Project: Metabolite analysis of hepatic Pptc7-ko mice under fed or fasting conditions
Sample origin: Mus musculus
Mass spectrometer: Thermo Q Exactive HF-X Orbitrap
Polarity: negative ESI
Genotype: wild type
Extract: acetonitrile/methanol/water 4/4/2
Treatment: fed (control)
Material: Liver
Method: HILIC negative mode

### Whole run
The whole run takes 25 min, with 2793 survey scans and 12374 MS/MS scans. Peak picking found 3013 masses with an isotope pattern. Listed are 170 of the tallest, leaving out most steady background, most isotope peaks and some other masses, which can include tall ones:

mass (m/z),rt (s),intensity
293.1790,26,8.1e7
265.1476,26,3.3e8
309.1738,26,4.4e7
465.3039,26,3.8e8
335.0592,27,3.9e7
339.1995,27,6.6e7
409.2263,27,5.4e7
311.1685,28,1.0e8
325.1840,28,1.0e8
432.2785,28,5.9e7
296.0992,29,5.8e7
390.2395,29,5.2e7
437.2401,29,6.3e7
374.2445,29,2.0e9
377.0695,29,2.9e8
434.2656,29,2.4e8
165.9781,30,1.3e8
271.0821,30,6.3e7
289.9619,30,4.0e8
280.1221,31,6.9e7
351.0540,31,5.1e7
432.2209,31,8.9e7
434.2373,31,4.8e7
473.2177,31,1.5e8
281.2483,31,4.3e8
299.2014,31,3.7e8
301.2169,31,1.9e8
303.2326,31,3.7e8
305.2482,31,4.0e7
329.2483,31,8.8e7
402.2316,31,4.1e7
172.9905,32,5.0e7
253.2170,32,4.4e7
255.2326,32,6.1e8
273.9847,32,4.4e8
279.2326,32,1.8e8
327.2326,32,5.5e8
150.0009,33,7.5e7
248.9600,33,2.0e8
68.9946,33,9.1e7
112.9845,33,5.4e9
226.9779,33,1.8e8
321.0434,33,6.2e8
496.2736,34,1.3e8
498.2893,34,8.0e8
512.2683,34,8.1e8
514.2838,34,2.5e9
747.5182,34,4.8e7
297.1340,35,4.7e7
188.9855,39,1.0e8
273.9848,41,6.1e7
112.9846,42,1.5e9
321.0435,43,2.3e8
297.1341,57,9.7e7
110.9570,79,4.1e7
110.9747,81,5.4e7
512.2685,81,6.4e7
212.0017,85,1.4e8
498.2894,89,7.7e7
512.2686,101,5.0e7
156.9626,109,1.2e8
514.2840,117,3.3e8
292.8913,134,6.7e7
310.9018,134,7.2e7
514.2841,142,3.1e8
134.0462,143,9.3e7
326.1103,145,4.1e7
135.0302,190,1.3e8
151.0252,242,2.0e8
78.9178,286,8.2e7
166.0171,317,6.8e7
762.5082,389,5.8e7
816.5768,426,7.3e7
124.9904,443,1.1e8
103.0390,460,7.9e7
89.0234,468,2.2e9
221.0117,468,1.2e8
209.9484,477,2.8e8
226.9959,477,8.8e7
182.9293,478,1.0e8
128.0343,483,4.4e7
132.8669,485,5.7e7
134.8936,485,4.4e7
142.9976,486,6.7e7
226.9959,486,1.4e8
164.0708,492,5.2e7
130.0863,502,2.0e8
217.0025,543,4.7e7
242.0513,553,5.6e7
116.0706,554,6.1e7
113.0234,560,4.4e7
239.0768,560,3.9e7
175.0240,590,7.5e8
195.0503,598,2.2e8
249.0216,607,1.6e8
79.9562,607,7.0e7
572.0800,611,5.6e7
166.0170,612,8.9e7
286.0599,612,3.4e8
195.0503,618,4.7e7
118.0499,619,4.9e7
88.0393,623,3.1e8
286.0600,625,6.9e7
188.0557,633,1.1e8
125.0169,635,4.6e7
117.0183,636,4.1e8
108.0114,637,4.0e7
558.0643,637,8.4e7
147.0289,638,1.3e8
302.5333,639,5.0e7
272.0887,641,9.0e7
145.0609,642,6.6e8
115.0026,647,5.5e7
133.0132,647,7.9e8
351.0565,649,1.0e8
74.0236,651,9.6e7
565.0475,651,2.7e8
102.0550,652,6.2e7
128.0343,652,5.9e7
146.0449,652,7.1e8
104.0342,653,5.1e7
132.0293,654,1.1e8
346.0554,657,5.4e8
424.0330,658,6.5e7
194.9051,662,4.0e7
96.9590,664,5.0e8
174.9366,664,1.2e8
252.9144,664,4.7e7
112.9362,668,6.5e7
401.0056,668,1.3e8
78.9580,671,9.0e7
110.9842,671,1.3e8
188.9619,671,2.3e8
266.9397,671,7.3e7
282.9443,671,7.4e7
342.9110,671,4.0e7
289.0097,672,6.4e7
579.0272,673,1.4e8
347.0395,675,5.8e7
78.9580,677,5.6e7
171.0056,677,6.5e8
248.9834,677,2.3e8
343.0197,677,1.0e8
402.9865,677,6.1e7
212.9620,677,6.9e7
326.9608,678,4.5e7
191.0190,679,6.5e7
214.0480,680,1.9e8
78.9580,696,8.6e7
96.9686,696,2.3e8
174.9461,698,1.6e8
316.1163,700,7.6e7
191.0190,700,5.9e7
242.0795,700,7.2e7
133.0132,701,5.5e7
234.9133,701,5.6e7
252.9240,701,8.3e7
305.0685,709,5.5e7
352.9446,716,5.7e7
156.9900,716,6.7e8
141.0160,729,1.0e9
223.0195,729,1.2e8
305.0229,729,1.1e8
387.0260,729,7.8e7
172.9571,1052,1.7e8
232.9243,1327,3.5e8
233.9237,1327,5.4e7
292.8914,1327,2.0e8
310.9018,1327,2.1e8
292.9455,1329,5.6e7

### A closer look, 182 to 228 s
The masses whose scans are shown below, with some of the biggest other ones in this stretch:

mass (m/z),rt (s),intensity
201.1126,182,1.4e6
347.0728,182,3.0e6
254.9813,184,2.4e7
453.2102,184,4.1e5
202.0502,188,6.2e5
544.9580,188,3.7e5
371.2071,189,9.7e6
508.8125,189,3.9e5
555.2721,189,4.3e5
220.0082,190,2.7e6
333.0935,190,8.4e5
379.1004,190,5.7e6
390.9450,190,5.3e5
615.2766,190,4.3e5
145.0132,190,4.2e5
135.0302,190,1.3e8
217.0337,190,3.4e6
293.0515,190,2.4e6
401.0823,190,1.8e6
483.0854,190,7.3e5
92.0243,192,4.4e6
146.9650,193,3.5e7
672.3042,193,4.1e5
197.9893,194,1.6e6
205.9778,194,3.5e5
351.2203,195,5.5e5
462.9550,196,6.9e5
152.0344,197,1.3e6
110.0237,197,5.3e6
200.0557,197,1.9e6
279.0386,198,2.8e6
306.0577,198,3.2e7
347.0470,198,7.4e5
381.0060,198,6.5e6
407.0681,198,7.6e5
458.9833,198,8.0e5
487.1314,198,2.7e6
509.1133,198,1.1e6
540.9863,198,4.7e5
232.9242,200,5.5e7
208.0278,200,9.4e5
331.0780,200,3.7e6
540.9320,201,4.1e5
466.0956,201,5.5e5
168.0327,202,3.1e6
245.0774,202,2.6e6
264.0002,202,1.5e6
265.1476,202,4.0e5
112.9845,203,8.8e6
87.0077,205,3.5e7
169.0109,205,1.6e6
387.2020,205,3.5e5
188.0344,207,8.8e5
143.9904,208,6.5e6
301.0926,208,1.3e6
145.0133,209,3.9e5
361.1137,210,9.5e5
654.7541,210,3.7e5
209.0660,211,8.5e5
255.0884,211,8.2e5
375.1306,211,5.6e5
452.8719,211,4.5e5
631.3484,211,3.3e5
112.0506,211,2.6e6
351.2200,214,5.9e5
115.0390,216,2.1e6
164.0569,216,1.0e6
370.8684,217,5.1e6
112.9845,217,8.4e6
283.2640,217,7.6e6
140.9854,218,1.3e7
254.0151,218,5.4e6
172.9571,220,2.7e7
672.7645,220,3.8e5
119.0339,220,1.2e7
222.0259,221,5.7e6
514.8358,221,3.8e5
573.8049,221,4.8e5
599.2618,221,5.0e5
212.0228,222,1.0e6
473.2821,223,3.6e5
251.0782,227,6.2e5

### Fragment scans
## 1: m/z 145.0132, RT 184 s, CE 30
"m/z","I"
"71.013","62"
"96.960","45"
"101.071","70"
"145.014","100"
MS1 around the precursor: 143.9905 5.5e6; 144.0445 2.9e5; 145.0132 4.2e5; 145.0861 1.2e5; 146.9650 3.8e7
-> Best ion formula, uncertain: C5H5O5-. This scan alone may not settle the call.

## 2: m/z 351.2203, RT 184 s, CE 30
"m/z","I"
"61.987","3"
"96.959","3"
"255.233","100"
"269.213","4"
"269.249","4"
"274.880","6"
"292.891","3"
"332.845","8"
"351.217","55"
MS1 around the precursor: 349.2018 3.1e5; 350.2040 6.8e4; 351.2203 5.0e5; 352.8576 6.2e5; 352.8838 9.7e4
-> Candidate ion formulas, none certain: C17H35O5S-, score 0.20.

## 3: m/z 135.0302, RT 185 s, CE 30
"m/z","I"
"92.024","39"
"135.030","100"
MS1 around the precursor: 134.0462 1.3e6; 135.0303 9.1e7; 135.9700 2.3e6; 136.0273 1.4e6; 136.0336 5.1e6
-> Ion formula C5H3N4O-; adduct and structure open. Class: Imidazopyrimidines. This scan alone may not settle the call.
Fragment ions:
- 135.030 C5H3N4O- precursor
- 92.024 C4H2N3- (HNCO lost)

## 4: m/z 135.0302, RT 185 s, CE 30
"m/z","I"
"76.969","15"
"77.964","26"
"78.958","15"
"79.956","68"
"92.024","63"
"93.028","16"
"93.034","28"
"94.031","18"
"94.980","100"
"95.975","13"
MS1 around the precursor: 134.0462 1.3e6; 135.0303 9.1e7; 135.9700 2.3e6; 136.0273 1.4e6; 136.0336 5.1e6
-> Ion formula C5H3N4O-; adduct and structure open. Some main peaks are unassigned, so the spectrum may be mixed.

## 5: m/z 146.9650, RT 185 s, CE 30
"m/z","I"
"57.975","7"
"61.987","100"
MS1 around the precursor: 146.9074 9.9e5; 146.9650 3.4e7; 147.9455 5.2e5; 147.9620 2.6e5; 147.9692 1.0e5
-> Reads as inorganic or metal-containing ion.

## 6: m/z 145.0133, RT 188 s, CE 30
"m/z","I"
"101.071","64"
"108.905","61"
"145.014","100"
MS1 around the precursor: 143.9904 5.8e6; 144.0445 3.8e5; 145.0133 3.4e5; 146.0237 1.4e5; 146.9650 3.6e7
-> Best ion formula, uncertain: C5H5O5-. This scan alone may not settle the call.

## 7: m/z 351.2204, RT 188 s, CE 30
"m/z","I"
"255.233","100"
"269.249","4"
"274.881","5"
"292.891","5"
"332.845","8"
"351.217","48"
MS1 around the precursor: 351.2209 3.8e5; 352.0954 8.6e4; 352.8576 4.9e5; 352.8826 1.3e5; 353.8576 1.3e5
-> Candidate ion formulas, none certain: C17H35O5S-, score 0.10.

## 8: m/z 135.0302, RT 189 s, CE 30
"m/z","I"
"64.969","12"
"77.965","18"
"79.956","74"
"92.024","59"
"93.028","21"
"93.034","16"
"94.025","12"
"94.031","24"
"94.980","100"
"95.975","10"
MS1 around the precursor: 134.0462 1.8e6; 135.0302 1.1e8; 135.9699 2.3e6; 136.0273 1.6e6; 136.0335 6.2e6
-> Ion formula C5H3N4O-; adduct and structure open. Some main peaks are unassigned, so the spectrum may be mixed.

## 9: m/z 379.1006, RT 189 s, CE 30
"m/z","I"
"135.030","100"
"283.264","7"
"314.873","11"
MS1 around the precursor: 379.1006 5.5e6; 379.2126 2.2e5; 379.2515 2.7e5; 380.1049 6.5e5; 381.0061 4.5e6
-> No annotation.

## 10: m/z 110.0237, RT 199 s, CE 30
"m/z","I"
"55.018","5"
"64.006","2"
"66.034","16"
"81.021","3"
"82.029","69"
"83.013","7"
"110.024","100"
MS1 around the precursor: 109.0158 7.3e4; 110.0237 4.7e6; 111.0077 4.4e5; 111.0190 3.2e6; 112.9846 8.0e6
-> Precursor loses CO to 82.029, CO2 to 66.034.

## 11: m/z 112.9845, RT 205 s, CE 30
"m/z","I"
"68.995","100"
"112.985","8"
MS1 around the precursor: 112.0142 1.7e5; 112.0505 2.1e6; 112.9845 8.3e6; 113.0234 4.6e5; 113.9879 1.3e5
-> [M-H]- of C2HF3O2; best candidate, uncertain: Trifluoroacetic acid, O=C(O)C(F)(F)F. Class: Carboxylic acids and derivatives.
Structure candidates for C2HF3O2 [M-H]-, most likely first:
- Trifluoroacetic acid, O=C(O)C(F)(F)F (0.65)
- other (0.35)
Fragment ions:
- 112.985 C2F3O2- precursor
- 68.995 CF3- (CO2 lost)

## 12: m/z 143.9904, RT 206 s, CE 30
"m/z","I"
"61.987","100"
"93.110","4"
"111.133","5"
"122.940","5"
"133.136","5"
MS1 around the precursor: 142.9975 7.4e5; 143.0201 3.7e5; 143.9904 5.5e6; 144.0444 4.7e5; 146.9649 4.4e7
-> Reads as inorganic or metal-containing ion.

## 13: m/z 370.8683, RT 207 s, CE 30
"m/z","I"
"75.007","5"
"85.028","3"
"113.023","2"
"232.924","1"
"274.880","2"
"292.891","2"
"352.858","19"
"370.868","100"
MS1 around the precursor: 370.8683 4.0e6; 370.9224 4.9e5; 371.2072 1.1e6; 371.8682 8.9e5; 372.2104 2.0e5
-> Reads as inorganic or metal-containing ion. This scan alone may not settle the call.

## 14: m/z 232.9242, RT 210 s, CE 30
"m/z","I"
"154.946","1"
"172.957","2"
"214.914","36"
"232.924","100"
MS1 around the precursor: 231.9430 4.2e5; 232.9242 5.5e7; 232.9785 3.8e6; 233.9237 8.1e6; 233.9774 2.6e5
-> Reads as inorganic or metal-containing ion.

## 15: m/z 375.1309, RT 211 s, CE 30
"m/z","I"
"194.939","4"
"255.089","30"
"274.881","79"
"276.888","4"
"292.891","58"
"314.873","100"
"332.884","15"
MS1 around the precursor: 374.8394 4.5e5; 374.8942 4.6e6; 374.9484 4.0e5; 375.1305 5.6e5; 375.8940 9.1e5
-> Ion formula C17H19N4O6-; adduct and structure open. Some main peaks are unassigned, so the spectrum may be mixed. The spectrum may be mixed.

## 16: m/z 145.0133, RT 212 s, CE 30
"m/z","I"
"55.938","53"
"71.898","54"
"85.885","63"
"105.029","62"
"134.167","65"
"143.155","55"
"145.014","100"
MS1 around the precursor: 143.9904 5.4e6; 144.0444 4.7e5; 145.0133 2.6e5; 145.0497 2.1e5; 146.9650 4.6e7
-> Best ion formula, uncertain: C5H5O5-. This scan alone may not settle the call. The spectrum may be mixed.

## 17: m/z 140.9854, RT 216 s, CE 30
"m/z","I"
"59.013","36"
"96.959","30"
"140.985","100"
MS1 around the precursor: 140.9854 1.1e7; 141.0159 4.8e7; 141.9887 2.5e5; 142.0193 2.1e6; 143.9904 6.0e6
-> Best ion formula, uncertain: C2H5O5S-. This scan alone may not settle the call. The spectrum may be mixed.
Fragment ions:
- 140.985 C2H5O5S- precursor
- 96.959 HO4S- (C2H4O lost)
- 59.013 C2H3O2- (H2O3S lost)

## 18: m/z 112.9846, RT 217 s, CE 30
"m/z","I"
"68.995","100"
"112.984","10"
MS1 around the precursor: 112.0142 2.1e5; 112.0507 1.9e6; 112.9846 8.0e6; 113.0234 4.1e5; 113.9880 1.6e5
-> [M-H]- of C2HF3O2, probably Trifluoroacetic acid, O=C(O)C(F)(F)F. Class: Carboxylic acids and derivatives. This scan alone may not settle the call.
Structure candidates for C2HF3O2 [M-H]-, most likely first:
- Trifluoroacetic acid, O=C(O)C(F)(F)F (0.77)
- other (0.23)
Fragment ions:
- 112.984 C2F3O2- precursor
- 68.995 CF3- (CO2 lost)

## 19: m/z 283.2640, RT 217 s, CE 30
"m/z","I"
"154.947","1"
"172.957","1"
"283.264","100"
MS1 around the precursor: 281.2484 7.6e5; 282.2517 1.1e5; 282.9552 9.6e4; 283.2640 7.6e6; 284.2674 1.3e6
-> Ion formula C18H35O2-; adduct and structure open.

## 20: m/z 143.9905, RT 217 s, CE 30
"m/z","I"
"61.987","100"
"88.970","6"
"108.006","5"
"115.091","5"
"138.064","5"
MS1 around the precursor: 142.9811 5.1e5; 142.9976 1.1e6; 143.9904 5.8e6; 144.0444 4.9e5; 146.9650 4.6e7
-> Reads as inorganic or metal-containing ion.

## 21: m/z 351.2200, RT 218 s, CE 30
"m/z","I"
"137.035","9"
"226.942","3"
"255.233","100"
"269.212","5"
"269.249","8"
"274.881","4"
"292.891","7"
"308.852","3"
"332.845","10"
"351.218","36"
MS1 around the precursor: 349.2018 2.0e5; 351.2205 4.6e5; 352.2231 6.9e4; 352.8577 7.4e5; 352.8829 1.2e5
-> Candidate ion formulas, none certain: C17H35O5S-, score 0.15.

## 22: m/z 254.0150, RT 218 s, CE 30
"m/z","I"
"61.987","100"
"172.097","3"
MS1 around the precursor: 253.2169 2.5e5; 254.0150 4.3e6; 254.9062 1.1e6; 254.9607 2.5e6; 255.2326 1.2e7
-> Candidate ion formulas, none certain: C7H12NO5S2-, score 0.31.

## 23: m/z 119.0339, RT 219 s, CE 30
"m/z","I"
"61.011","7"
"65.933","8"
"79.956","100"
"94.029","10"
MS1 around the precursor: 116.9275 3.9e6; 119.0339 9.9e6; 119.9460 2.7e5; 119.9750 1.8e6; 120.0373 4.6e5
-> Best ion formula, uncertain: C4H7O4-. This scan alone may not settle the call. Some main peaks are unassigned, so the spectrum may be mixed.

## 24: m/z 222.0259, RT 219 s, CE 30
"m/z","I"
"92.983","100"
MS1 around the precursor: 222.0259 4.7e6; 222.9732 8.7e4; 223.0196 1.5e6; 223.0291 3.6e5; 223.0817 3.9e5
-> Tentatively 2-acetamido-3-(methylsulfanylmethylsulfanyl)propanoic acid, CSCSCC(NC(C)=O)C(=O)O or a related isomer (C7H13NO3S2, [M-H]-). Class: Carboxylic acids and derivatives.
Structure candidates for C7H13NO3S2 [M-H]-, most likely first:
- 2-acetamido-3-(methylsulfanylmethylsulfanyl)propanoic acid, CSCSCC(NC(C)=O)C(=O)O (0.28)
- other (0.72)
Fragment ions:
- 92.983 C2H5S2-

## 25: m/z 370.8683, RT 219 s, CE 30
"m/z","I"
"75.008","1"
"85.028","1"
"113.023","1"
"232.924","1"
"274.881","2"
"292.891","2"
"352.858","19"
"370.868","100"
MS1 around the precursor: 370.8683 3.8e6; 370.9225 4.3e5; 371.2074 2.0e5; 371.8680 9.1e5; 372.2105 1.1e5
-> Reads as inorganic or metal-containing ion. This scan alone may not settle the call.

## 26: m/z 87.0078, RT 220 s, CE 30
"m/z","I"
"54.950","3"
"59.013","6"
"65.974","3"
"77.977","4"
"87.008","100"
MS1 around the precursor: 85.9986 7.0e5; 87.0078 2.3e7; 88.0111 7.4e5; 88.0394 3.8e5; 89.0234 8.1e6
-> Reads as inorganic or metal-containing ion.

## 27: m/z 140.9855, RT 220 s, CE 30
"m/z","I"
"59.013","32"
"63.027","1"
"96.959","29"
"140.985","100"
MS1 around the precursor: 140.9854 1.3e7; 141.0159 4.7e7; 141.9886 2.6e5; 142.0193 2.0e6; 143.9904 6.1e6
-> Best ion formula, uncertain: C2H5O5S-. This scan alone may not settle the call. The spectrum may be mixed.
Fragment ions:
- 140.985 C2H5O5S- precursor
- 96.959 HO4S- (C2H4O lost)
- 59.013 C2H3O2- (H2O3S lost)

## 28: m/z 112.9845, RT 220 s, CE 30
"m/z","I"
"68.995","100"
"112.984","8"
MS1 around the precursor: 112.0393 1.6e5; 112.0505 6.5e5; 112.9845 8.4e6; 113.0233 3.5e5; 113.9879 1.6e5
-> [M-H]- of C2HF3O2; best candidate, uncertain: Trifluoroacetic acid, O=C(O)C(F)(F)F.
Structure candidates for C2HF3O2 [M-H]-, most likely first:
- Trifluoroacetic acid, O=C(O)C(F)(F)F (0.65)
- other (0.35)
Fragment ions:
- 112.984 C2F3O2- precursor
- 68.995 CF3- (CO2 lost)

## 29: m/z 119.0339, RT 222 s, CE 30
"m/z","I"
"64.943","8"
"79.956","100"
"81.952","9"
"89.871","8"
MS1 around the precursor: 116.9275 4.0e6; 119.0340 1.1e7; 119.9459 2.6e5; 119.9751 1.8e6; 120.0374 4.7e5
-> Best ion formula, uncertain: C4H7O4-. This scan alone may not settle the call. Some main peaks are unassigned, so the spectrum may be mixed.

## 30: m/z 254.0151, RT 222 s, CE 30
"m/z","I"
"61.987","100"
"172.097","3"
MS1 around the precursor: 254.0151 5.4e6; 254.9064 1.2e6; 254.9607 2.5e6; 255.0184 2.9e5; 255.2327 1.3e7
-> Candidate ion formulas, none certain: C7H12NO5S2-, score 0.43.

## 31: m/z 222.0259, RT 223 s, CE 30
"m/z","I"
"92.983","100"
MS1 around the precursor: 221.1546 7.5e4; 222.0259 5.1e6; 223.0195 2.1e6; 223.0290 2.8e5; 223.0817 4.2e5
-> Tentatively 2-acetamido-3-(methylsulfanylmethylsulfanyl)propanoic acid, CSCSCC(NC(C)=O)C(=O)O or a related isomer (C7H13NO3S2, [M-H]-). Class: Carboxylic acids and derivatives.
Structure candidates for C7H13NO3S2 [M-H]-, most likely first:
- 2-acetamido-3-(methylsulfanylmethylsulfanyl)propanoic acid, CSCSCC(NC(C)=O)C(=O)O (0.28)
- other (0.72)
Fragment ions:
- 92.983 C2H5S2-

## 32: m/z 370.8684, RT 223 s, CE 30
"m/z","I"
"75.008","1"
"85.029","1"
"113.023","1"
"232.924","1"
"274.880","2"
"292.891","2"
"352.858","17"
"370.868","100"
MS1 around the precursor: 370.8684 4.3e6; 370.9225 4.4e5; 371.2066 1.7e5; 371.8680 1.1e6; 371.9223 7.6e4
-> Reads as inorganic or metal-containing ion. This scan alone may not settle the call.

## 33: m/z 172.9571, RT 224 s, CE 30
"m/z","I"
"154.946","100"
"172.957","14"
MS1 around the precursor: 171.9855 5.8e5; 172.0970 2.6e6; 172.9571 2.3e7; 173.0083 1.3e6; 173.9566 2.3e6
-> Reads as inorganic or metal-containing ion.

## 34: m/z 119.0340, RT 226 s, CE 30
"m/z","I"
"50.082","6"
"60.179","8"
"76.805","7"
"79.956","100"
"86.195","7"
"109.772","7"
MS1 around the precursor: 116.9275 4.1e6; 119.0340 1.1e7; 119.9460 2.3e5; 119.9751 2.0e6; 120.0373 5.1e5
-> Best ion formula, uncertain: C4H7O4-. This scan alone may not settle the call. Some main peaks are unassigned, so the spectrum may be mixed.

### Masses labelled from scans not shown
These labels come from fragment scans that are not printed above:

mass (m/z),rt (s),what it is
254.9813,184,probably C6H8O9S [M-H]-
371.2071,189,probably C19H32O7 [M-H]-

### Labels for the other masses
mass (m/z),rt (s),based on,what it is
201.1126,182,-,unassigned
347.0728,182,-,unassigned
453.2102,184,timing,probably [M-H+CH3COONa]- of the molecule that gives 371.2071 (C19H32O7)
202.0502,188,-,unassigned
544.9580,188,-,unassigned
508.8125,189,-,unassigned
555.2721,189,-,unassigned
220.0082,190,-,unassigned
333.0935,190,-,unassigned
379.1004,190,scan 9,unassigned
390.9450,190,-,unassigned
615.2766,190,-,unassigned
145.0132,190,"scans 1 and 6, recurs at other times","tentatively C5H5O5- (perhaps background, or a peak's tail)"
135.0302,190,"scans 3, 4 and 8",probably C5H3N4O-
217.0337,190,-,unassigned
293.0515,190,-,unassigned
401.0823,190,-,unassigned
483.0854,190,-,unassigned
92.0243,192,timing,probably an in-source fragment of the molecule that gives 135.0302 (C5H3N4O-)
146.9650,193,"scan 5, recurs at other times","probably an inorganic or metal-containing ion (perhaps background, or a peak's tail)"
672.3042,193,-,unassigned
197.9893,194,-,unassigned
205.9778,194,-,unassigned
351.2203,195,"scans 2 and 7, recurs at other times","unassigned (perhaps background, or a peak's tail)"
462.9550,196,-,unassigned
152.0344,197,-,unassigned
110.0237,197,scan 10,unassigned
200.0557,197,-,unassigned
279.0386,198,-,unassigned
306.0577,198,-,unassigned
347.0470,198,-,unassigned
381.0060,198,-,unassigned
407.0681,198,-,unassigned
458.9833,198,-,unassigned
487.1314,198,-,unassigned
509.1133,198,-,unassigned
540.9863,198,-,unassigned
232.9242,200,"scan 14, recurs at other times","probably an inorganic or metal-containing ion (perhaps background, or a peak's tail)"
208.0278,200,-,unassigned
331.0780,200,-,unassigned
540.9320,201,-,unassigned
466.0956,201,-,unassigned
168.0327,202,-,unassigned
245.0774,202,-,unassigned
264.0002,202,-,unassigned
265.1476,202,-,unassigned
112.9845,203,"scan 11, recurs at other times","tentatively Trifluoroacetic acid, C2HF3O2 [M-H]-, usually a lab contaminant (perhaps background, or a peak's tail)"
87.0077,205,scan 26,probably an inorganic or metal-containing ion
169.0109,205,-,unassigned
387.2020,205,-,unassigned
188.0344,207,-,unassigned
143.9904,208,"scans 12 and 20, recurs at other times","probably an inorganic or metal-containing ion (perhaps background, or a peak's tail)"
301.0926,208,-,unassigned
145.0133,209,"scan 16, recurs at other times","tentatively C5H5O5- (the spectrum may be mixed) (perhaps background, or a peak's tail)"
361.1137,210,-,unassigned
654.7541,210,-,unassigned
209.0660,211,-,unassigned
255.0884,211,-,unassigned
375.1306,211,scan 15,probably C17H19N4O6- (the spectrum may be mixed)
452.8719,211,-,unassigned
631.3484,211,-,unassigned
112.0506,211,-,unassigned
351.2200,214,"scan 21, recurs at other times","unassigned (perhaps background, or a peak's tail)"
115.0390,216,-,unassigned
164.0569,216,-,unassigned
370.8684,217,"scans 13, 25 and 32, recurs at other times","probably an inorganic or metal-containing ion (perhaps background, or a peak's tail)"
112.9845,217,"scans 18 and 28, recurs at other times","likely Trifluoroacetic acid, C2HF3O2 [M-H]-, usually a lab contaminant (perhaps background, or a peak's tail)"
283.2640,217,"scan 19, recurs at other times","probably C18H35O2- (perhaps background, or a peak's tail)"
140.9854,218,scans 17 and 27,tentatively C2H5O5S- (the spectrum may be mixed)
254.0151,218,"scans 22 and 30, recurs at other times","unassigned (perhaps background, or a peak's tail)"
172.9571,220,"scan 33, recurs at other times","probably an inorganic or metal-containing ion (perhaps background, or a peak's tail)"
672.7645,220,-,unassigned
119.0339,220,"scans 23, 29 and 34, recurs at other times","tentatively C4H7O4- (the spectrum may be mixed) (perhaps background, or a peak's tail)"
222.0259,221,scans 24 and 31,"tentatively 2-acetamido-3-(methylsulfanylmethylsulfanyl)propanoic acid or an isomer, C7H13NO3S2 [M-H]-"
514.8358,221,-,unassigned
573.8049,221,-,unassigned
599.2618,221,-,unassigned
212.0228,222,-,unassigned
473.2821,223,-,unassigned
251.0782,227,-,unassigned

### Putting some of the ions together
- At 189 s, 2 masses probably come from one molecule, C19H32O7: 371.2071 [M-H]- and 453.2102 [M-H+CH3COONa]-.